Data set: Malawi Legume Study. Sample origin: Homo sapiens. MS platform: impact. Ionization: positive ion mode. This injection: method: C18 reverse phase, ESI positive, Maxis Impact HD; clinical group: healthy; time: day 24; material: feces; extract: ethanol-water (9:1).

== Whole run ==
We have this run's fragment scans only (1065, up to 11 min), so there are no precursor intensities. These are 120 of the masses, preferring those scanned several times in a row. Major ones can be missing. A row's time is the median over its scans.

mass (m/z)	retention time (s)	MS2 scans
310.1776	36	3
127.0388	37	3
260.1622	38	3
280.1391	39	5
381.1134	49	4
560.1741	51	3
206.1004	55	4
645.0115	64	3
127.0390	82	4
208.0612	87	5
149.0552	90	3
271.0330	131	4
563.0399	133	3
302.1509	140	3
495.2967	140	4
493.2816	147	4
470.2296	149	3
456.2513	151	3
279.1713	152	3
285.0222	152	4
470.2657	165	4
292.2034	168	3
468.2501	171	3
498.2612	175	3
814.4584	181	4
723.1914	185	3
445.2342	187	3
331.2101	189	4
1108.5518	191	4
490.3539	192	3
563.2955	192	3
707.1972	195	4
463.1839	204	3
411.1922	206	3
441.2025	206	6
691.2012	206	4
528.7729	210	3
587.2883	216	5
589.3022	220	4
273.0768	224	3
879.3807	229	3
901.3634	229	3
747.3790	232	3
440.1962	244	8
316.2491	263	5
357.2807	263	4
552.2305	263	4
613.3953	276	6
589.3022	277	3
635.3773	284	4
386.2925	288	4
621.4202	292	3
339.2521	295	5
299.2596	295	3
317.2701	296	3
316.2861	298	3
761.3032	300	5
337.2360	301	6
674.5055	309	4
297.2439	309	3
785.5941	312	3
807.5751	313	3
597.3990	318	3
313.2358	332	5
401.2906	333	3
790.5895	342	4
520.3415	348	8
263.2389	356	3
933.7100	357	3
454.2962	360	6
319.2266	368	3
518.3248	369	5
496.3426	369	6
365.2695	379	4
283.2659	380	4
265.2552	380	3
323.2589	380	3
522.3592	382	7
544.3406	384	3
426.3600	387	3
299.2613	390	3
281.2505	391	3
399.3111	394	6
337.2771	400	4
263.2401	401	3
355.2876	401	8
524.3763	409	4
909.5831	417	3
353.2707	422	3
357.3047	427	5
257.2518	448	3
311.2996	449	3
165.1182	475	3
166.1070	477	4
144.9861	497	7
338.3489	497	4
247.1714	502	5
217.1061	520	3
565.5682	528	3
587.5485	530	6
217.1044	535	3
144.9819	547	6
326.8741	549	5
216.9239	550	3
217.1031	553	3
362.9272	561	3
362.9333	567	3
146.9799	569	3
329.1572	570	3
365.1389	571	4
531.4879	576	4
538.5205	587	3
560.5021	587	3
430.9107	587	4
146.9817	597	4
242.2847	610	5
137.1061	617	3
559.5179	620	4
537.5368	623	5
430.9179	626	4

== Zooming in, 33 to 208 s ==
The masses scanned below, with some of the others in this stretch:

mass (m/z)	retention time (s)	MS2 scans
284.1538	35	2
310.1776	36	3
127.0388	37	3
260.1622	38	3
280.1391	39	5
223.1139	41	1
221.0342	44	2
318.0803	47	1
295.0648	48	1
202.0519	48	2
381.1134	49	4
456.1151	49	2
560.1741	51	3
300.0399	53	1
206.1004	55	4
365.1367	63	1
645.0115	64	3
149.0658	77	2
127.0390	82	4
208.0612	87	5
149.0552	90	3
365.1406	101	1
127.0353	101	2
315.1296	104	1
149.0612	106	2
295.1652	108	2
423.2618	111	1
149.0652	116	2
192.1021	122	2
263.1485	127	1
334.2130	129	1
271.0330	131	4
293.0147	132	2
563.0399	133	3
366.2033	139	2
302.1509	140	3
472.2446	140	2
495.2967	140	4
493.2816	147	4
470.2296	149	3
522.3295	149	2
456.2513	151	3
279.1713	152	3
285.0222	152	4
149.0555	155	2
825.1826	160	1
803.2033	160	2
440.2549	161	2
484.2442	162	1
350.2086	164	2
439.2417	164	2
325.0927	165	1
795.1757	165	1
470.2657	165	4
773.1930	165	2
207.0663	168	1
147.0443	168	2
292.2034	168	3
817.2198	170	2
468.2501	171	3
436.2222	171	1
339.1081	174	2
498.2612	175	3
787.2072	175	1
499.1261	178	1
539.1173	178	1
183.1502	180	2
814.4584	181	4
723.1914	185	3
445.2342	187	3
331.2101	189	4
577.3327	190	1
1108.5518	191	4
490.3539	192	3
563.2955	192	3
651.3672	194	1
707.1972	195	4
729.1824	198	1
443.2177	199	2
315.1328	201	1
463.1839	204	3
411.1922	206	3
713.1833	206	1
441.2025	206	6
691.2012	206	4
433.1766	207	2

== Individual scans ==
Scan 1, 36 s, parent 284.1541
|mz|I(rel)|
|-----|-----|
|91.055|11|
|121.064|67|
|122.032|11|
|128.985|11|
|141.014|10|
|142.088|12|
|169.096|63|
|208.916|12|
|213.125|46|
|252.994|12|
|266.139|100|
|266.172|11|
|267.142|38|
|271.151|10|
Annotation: By mass alone: 91.055 C7H7+.

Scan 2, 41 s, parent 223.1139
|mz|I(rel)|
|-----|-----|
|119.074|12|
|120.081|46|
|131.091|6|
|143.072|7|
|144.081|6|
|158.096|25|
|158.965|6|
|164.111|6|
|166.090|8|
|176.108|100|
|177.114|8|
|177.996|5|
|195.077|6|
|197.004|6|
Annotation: No confident match or formula.

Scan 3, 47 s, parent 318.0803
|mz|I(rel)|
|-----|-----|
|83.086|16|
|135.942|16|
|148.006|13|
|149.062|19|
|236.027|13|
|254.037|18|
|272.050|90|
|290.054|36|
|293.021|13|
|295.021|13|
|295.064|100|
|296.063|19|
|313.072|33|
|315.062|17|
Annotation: By mass alone: 83.086 C6H11+.

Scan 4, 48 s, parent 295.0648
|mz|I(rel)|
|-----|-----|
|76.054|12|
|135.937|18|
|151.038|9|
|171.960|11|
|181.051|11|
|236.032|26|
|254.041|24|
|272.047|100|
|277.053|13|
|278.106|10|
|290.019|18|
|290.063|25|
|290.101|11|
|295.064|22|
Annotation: Losses from the precursor: H2O to 277.053.

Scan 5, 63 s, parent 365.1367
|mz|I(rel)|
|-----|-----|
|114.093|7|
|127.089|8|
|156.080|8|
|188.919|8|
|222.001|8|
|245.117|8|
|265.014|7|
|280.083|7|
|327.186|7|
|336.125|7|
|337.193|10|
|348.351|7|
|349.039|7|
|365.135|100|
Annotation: Tentative composition C20H22NaO5+. Another ion of the same compound would help confirm this.

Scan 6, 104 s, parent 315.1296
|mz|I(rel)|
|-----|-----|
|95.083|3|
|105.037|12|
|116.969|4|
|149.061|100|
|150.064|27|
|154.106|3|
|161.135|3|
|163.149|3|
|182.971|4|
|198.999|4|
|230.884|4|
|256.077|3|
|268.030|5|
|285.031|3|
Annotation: Likely formula C15H20N2O4 ([M+Na]+, ion C15H20N2NaO4+). Another ion of the same compound would help confirm this. Estimated probability 0.72.
Assigned peaks:
m/z 149.061 C9H9O2+

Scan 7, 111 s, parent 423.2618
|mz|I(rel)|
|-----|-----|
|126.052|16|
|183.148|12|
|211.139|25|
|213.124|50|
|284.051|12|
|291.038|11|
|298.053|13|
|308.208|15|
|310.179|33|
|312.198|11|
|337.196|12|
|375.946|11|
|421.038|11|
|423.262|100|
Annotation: Composition C21H35N4O5+; not identified further. This scan alone may not settle the call.

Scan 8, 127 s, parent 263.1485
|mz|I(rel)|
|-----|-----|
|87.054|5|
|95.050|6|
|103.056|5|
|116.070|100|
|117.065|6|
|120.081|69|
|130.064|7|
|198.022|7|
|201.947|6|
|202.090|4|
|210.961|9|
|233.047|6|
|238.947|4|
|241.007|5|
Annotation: By mass alone: 120.081 C8H10N+, 117.065 C4H9N2O2+, 116.070 C5H10NO2+, 103.056 C8H7+, 95.050 C6H7O+.

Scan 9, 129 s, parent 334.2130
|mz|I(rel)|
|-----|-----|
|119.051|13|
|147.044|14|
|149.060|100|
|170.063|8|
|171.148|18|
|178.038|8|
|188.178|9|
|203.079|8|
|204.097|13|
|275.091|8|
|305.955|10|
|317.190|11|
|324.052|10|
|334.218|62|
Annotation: Ranked ion formulas (unconfirmed): C18H28N3O3+ 0.82. If right, neutral C18H27N3O3, [M+H]+. Assuming C18H28N3O3+: assigned ions: 171.148 C9H19N2O+, 149.060 C9H9O2+, 147.044 C9H7O2+.

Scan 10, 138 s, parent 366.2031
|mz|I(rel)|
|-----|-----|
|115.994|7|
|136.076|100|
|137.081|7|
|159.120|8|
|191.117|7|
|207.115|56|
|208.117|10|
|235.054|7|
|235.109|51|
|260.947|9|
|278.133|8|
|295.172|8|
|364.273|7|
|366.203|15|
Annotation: Likely formula C18H27N3O5 ([M+H]+, ion C18H28N3O5+). Estimated probability 0.86.
Assigned peaks:
m/z 136.076 C8H10NO+
m/z 191.117 C11H15N2O+
m/z 235.109 C12H15N2O3+
m/z 366.203 C18H28N3O5+ precursor
Possible structures for C18H27N3O5 [M+H]+ (probability):
Tyr-Ala-Leu, CC(C)CC(NC(=O)C(C)NC(=O)C(N)Cc1ccc(O)cc1)C(=O)O: 23%
Ala-Tyr-Leu, CC(C)CC(NC(=O)C(Cc1ccc(O)cc1)NC(=O)C(C)N)C(=O)O: 8%
Ala-Tyr-Ile, CCC(C)C(NC(=O)C(Cc1ccc(O)cc1)NC(=O)C(C)N)C(=O)O: 6%
Tyr-Ala-Ile, CCC(C)C(NC(=O)C(C)NC(=O)C(N)Cc1ccc(O)cc1)C(=O)O: 4%
something else: 59%

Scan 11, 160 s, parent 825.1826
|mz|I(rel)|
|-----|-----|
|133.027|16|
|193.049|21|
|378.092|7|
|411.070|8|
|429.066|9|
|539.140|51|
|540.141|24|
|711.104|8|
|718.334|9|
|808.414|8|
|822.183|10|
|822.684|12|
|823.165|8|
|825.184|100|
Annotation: Tentative composition C37H38NaO20+. Estimated probability 0.55.
Assigned peaks:
m/z 193.049 C10H9O4+
m/z 825.184 C37H38NaO20+ precursor

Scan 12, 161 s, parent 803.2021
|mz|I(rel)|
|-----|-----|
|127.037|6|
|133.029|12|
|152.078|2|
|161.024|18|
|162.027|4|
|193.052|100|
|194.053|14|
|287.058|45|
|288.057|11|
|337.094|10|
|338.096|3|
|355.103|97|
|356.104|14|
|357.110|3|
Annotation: Composition C37H39O20+; not identified further. This scan alone may not settle the call.

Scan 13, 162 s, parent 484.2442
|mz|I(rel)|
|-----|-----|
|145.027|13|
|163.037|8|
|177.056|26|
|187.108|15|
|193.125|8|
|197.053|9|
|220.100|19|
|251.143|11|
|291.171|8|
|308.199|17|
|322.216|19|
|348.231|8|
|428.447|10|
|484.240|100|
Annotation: [M+H]+ of C26H33N3O6; probably Caffeoyl,feruloyl-spermidine, COc1cc(C=CC(=O)NCCCCNCCCNC(=O)C=Cc2ccc(O)c(O)c2)ccc1O or a near isomer. Estimated probability 0.76.
Assigned peaks:
m/z 177.056 C10H9O3+
m/z 187.108 C8H15N2O3+
m/z 251.143 C18H19O+
m/z 291.171 C16H23N2O3+
m/z 322.216 C22H28NO+
m/z 484.240 C26H34N3O6+ precursor

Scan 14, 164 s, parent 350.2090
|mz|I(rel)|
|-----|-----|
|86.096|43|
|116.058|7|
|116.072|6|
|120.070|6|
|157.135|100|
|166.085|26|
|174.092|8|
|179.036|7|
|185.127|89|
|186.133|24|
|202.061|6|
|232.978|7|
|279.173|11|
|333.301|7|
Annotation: Tentative composition C18H28N3O4+. This scan alone may not settle the call.

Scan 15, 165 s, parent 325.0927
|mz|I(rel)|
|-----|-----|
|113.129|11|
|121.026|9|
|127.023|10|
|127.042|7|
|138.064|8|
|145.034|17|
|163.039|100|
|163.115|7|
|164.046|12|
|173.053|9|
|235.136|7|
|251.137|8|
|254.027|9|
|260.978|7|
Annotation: Tentative composition C15H17O8+. Possibly formed in the source. Estimated probability 0.67.
Assigned peaks:
m/z 163.039 C9H7O3+

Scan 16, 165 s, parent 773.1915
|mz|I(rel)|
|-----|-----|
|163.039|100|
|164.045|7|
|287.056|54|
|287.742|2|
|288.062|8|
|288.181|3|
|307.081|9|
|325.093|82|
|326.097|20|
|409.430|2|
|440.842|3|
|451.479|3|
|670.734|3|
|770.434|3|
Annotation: Tentatively O=C(C=Cc1ccc(O)c(O)c1)OCC1OC(Oc2c(-c3ccc(O)cc3)oc3cc(OC4OC(CO)C(O)C(O)C4O)cc(O)c3c2=O)C(O)C(O)C1O or a related isomer (C36H36O19, [M+H]+). Estimated probability 0.52. Class: Flavonoids.
Assigned peaks:
m/z 163.039 C9H7O3+
m/z 287.056 C15H11O6+
m/z 307.081 C15H15O7+
m/z 325.093 C15H17O8+
Possible structures for C36H36O19 [M+H]+ (probability):
O=C(C=Cc1ccc(O)c(O)c1)OCC1OC(Oc2c(-c3ccc(O)cc3)oc3cc(OC4OC(CO)C(O)C(O)C4O)cc(O)c3c2=O)C(O)C(O)C1O: 9%
O=C(C=Cc1ccc(O)c(O)c1)OCC1OC(Oc2cc(O)c3c(=O)c(OC4OC(CO)C(O)C(O)C4O)c(-c4ccc(O)cc4)oc3c2)C(O)C(O)C1O (in silico): 3%
something else: 88%

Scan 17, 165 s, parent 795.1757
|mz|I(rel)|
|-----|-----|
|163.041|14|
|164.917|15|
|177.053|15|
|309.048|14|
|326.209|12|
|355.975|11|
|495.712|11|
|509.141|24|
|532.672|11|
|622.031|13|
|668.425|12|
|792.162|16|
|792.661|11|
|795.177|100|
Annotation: Elutes with scan 16, and the two masses fit one molecule, C36H36O19, as [M+H]+ there and [M+Na]+ here. That would make the ion C36H36NaO19+.

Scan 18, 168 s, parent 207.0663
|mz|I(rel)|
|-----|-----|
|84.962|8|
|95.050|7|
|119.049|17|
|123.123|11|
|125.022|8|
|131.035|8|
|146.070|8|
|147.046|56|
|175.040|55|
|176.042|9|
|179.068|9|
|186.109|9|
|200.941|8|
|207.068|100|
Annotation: Losses from the precursor: CH4O to 175.040, C2H4O2 to 147.046.

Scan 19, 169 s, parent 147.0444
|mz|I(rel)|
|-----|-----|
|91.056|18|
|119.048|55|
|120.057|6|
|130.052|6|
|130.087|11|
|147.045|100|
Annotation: Tentative composition C9H7O2+. This scan alone may not settle the call. Estimated probability 0.76.
Assigned peaks:
m/z 119.048 C8H7O+ (loss of CO)
m/z 147.045 C9H7O2+ precursor

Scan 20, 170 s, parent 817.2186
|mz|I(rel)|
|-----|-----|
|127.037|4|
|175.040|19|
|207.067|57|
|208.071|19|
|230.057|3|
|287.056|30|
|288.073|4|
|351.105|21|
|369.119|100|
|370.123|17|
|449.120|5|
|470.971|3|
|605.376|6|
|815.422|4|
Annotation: Likely formula C38H40O20 ([M+H]+, ion C38H41O20+). Estimated probability 0.94. Class: Flavonoids.
Assigned peaks:
m/z 175.040 C10H7O3+
m/z 207.067 C11H11O4+
m/z 287.056 C15H11O6+
m/z 351.105 C17H19O8+
m/z 369.119 C17H21O9+
Possible structures for C38H40O20 [M+H]+ (probability):
COc1cc(C=CC(=O)OC2C(OC3C(Oc4c(-c5ccc(O)cc5)oc5cc(O)cc(O)c5c4=O)OC(CO)C(O)C3O)OC(CO)C(O)C2O)cc(OC)c1O: 24%
COc1cc(C=CC(=O)OCC2OC(Oc3c(-c4ccc(O)cc4)oc4cc(OC5OC(CO)C(O)C(O)C5O)cc(O)c4c3=O)C(O)C(O)C2O)cc(OC)c1O: 11%
COc1cc(C=CC(=O)OC2C(Oc3c(-c4ccc(OC5OC(CO)C(O)C(O)C5O)cc4)oc4cc(O)cc(O)c4c3=O)OC(CO)C(O)C2O)cc(OC)c1O: 6%
COc1cc(C=CC(=O)OC2C(OC3C(CO)OC(Oc4c(-c5ccc(O)cc5)oc5cc(O)cc(O)c5c4=O)C(O)C3O)OC(CO)C(O)C2O)cc(OC)c1O: 5%
something else: 54%

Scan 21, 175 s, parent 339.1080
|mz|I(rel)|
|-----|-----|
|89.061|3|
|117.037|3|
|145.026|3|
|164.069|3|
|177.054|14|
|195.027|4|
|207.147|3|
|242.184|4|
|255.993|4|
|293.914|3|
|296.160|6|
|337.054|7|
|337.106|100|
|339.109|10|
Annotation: Tentative composition C16H19O8+. The call may need more than this one scan. Some main peaks are unassigned, so the spectrum may be mixed.

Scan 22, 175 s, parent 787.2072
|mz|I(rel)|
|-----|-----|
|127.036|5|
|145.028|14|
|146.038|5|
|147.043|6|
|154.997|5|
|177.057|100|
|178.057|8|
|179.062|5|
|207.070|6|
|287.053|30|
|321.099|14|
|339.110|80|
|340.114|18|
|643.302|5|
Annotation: Composition C37H39O19+; not identified further. Estimated probability 0.99. Class: Flavonoids.
Assigned peaks:
m/z 145.028 C9H5O2+
m/z 147.043 C9H7O2+
m/z 287.053 C15H11O6+
m/z 321.099 C16H17O7+
m/z 339.110 C16H19O8+

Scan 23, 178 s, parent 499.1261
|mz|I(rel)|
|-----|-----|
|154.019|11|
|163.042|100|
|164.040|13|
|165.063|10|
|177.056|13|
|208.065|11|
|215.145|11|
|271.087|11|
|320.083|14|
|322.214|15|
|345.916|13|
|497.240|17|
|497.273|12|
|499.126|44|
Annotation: Composition C25H23O11+; not identified further. This scan alone may not settle the call. Some main peaks are unassigned, so the spectrum may be mixed.

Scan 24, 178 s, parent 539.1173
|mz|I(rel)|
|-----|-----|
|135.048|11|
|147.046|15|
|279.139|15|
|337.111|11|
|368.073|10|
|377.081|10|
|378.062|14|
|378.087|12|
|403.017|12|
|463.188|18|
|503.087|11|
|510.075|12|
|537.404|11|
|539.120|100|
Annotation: Composition C25H24NaO12+; not identified further. This scan alone may not settle the call.

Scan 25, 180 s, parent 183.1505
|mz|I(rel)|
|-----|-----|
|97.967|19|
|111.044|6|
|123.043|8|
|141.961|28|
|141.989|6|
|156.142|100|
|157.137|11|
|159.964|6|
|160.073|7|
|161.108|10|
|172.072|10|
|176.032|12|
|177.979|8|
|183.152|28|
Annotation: Composition C10H19N2O+; not identified further. This scan alone may not settle the call. Some main peaks are unassigned, so the spectrum may be mixed.

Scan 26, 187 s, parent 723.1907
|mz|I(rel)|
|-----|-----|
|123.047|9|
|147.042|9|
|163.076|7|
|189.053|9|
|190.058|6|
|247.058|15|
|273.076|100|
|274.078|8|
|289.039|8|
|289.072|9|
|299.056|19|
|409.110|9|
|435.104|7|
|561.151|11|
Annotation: Tentative composition C36H35O16+. Estimated probability 0.54.
Assigned peaks:
m/z 163.076 C10H11O2+
m/z 273.076 C15H13O5+
m/z 289.039 C7H13O12+
m/z 289.072 C15H13O6+
m/z 299.056 C16H11O6+
m/z 409.110 C26H17O5+
m/z 435.104 C24H19O8+
m/z 561.151 C34H25O8+

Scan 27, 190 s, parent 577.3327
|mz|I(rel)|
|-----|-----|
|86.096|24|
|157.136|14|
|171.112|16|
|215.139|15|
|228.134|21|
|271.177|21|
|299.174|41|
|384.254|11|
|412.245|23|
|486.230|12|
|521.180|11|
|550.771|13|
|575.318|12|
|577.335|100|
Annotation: Tentative composition C28H45N6O7+. This scan alone may not settle the call. Estimated probability 0.64.
Assigned peaks:
m/z 86.096 C5H12N+
m/z 215.139 C10H19N2O3+
m/z 228.134 C10H18N3O3+
m/z 271.177 C12H23N4O3+
m/z 384.254 C24H34NO3+
m/z 412.245 C20H34N3O6+
m/z 577.335 C28H45N6O7+ precursor
Possible structures for C28H44N6O7 [M+H]+ (probability):
CCC(C)C(NC(=O)C(N)CCC(N)=O)C(=O)NCC(=O)NC(CC(C)C)C(=O)NC(Cc1ccccc1)C(=O)O: 5%
CCC(C)C(N)C(=O)NC(C)C(=O)NC(CC(N)=O)C(=O)NC(CC(C)C)C(=O)NC(Cc1ccccc1)C(=O)O (in silico): 3%
CCC(C)C(NC(=O)C(C)NC(=O)C(CC(C)C)NC(=O)C(N)CC(N)=O)C(=O)NC(Cc1ccccc1)C(=O)O (in silico): 3%
something else: 89%

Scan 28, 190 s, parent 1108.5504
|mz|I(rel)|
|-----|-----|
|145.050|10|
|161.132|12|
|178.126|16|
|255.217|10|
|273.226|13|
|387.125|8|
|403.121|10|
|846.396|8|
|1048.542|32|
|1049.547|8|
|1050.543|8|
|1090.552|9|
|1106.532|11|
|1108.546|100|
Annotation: Tentative composition C52H86NO24+. This scan alone may not settle the call. Estimated probability 0.73.
Assigned peaks:
m/z 145.050 C6H9O4+
m/z 161.132 C12H17+
m/z 846.396 C36H64NO21+
m/z 1050.543 C50H84NO22+ (loss of C2H2O2)
m/z 1090.552 C52H84NO23+ (loss of H2O)
m/z 1108.546 C52H86NO24+ precursor

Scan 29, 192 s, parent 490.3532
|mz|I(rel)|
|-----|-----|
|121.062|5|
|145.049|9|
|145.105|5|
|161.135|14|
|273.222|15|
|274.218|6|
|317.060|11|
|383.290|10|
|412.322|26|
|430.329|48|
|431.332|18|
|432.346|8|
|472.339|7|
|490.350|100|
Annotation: Tentative composition C29H48NO5+. Estimated probability 0.83. Class: Steroids and steroid derivatives.
Assigned peaks:
m/z 145.049 C6H9O4+
m/z 273.222 C19H29O+
m/z 274.218 C18H28NO+
m/z 412.322 C27H42NO2+ (loss of C2H6O3)
m/z 430.329 C27H44NO3+ (loss of C2H4O2)
m/z 432.346 C27H46NO3+ (loss of C2H2O2)
m/z 472.339 C29H46NO4+ (loss of H2O)
m/z 490.350 C29H48NO5+ precursor

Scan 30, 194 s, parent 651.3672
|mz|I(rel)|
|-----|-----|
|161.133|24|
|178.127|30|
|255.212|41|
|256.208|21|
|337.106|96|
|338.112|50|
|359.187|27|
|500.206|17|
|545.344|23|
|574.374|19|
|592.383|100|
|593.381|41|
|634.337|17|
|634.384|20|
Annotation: By mass alone: 161.133 C12H17+.

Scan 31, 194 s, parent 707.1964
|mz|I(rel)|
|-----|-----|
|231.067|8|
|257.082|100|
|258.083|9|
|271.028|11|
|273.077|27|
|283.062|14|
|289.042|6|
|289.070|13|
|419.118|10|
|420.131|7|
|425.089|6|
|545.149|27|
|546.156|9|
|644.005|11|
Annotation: Tentative composition C36H35O15+. This scan alone may not settle the call. Estimated probability 0.75.
Assigned peaks:
m/z 257.082 C15H13O4+
m/z 271.028 C7H11O11+
m/z 273.077 C15H13O5+
m/z 283.062 C16H11O5+
m/z 289.042 C7H13O12+
m/z 289.070 C15H13O6+
m/z 419.118 C17H23O12+
m/z 425.089 C22H17O9+

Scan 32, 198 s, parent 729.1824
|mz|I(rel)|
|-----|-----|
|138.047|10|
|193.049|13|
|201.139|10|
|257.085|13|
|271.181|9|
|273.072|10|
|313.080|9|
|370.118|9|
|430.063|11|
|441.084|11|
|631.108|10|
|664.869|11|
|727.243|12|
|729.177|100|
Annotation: Tentative composition C36H34NaO15+. Another ion of the same compound would help confirm this.

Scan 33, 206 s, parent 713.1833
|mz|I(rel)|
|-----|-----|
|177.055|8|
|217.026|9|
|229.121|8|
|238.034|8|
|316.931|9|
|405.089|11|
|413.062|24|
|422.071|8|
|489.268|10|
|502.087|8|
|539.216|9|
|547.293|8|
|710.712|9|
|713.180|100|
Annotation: Likely formula C36H34O14 ([M+Na]+, ion C36H34NaO14+). Another ion of the same compound would help confirm this. Estimated probability 0.90.
Assigned peaks:
m/z 177.055 C10H9O3+
m/z 413.062 C22H14NaO7+
m/z 713.180 C36H34NaO14+ precursor

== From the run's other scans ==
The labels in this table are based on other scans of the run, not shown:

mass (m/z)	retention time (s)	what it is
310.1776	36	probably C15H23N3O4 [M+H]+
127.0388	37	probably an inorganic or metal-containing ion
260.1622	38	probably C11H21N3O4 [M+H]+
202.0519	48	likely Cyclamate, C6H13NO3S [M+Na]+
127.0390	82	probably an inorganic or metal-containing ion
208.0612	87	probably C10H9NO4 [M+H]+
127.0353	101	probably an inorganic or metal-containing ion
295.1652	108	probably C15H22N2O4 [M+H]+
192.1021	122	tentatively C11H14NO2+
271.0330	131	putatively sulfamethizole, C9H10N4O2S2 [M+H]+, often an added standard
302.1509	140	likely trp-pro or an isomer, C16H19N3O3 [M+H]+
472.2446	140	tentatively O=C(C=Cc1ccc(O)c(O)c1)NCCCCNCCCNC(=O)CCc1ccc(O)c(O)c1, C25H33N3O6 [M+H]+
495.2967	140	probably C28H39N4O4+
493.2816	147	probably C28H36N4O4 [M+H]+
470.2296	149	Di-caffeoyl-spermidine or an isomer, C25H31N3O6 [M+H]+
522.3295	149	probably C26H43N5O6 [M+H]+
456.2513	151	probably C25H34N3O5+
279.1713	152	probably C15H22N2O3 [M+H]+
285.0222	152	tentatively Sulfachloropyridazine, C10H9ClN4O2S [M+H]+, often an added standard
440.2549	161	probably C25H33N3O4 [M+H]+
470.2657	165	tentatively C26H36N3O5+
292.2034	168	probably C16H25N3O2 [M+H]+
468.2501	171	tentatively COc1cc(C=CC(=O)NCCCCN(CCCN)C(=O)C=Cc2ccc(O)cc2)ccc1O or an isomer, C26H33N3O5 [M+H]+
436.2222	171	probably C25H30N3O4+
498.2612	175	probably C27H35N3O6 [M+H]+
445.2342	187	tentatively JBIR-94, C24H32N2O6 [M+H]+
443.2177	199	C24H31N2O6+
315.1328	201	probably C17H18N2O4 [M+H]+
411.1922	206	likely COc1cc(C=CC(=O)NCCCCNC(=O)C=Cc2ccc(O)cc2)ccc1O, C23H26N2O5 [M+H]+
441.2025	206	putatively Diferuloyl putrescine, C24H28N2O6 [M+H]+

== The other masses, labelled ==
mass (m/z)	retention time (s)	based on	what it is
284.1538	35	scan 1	no label
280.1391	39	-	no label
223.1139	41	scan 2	no label
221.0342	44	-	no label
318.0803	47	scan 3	no label
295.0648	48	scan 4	no label
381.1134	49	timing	probably [2M+Na]+ of the molecule that gives 202.0519 (likely Cyclamate)
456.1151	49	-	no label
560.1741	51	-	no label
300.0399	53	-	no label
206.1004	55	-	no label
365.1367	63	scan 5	tentatively C20H22NaO5+
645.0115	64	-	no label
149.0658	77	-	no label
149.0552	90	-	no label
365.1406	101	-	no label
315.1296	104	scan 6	probably C15H20N2O4 [M+Na]+
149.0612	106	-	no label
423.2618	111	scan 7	probably C21H35N4O5+
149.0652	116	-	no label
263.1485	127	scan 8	no label
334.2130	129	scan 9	no label
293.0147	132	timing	probably [M+Na]+ of the molecule that gives 271.0330 (putatively sulfamethizole), often an added standard
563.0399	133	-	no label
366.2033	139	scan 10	probably C18H27N3O5 [M+H]+
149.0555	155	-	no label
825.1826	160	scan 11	tentatively C37H38NaO20+
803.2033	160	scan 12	probably C37H39O20+
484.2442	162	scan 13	likely Caffeoyl,feruloyl-spermidine or an isomer, C26H33N3O6 [M+H]+
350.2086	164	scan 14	tentatively C18H28N3O4+
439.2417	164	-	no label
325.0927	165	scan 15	tentatively C15H17O8+
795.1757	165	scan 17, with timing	probably [M+Na]+ of the molecule that gives 773.1930 (C36H36O19)
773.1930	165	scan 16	tentatively O=C(C=Cc1ccc(O)c(O)c1)OCC1OC(Oc2c(-c3ccc(O)cc3)oc3cc(OC4OC(CO)C(O)C(O)C4O)cc(O)c3c2=O)C(O)C(O)C1O or an isomer, C36H36O19 [M+H]+
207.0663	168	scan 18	no label
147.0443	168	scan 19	tentatively C9H7O2+
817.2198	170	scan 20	probably C38H40O20 [M+H]+
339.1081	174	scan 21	tentatively C16H19O8+ (the spectrum may be mixed)
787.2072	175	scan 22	C37H39O19+
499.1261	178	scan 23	probably C25H23O11+ (the spectrum may be mixed)
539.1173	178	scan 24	probably C25H24NaO12+
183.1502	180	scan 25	probably C10H19N2O+ (the spectrum may be mixed)
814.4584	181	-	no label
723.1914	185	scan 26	tentatively C36H35O16+
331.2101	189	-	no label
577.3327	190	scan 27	tentatively C28H45N6O7+
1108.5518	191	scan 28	tentatively C52H86NO24+
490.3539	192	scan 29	tentatively C29H48NO5+
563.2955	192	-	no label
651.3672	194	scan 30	no label
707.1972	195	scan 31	tentatively C36H35O15+
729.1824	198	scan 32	tentatively C36H34NaO15+
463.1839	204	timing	probably [M+Na]+ of the molecule that gives 441.2025 (putatively Diferuloyl putrescine)
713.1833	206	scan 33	probably C36H34O14 [M+Na]+
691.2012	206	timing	probably [M+H]+ of the molecule that gives 713.1833 (C36H34O14)
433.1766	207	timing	probably [M+Na]+ of the molecule that gives 411.1922 (C23H26N2O5)

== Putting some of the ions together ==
- At 48 s, 2 masses probably come from one molecule, likely Cyclamate (C6H13NO3S): 202.0519 [M+Na]+ and 381.1134 [2M+Na]+.
- At 131 s, 2 masses probably come from one molecule, putatively sulfamethizole (C9H10N4O2S2), often an added standard: 271.0330 [M+H]+ and 293.0147 [M+Na]+.
- At 165 s, 2 masses probably come from one molecule, tentatively O=C(C=Cc1ccc(O)c(O)c1)OCC1OC(Oc2c(-c3ccc(O)cc3)oc3cc(OC4OC(CO)C(O)C(O)C4O)cc(O)c3c2=O)C(O)C(O)C1O or an isomer (C36H36O19): 773.1930 [M+H]+ and 795.1757 [M+Na]+.
- At 206 s, 2 masses probably come from one molecule, likely COc1cc(C=CC(=O)NCCCCNC(=O)C=Cc2ccc(O)cc2)ccc1O (C23H26N2O5): 411.1922 [M+H]+ and 433.1766 [M+Na]+.
- At 206 s, 2 masses probably come from one molecule, C36H34O14: 713.1833 [M+Na]+ and 691.2012 [M+H]+.
- At 206 s, 2 masses probably come from one molecule, putatively Diferuloyl putrescine (C24H28N2O6): 441.2025 [M+H]+ and 463.1839 [M+Na]+.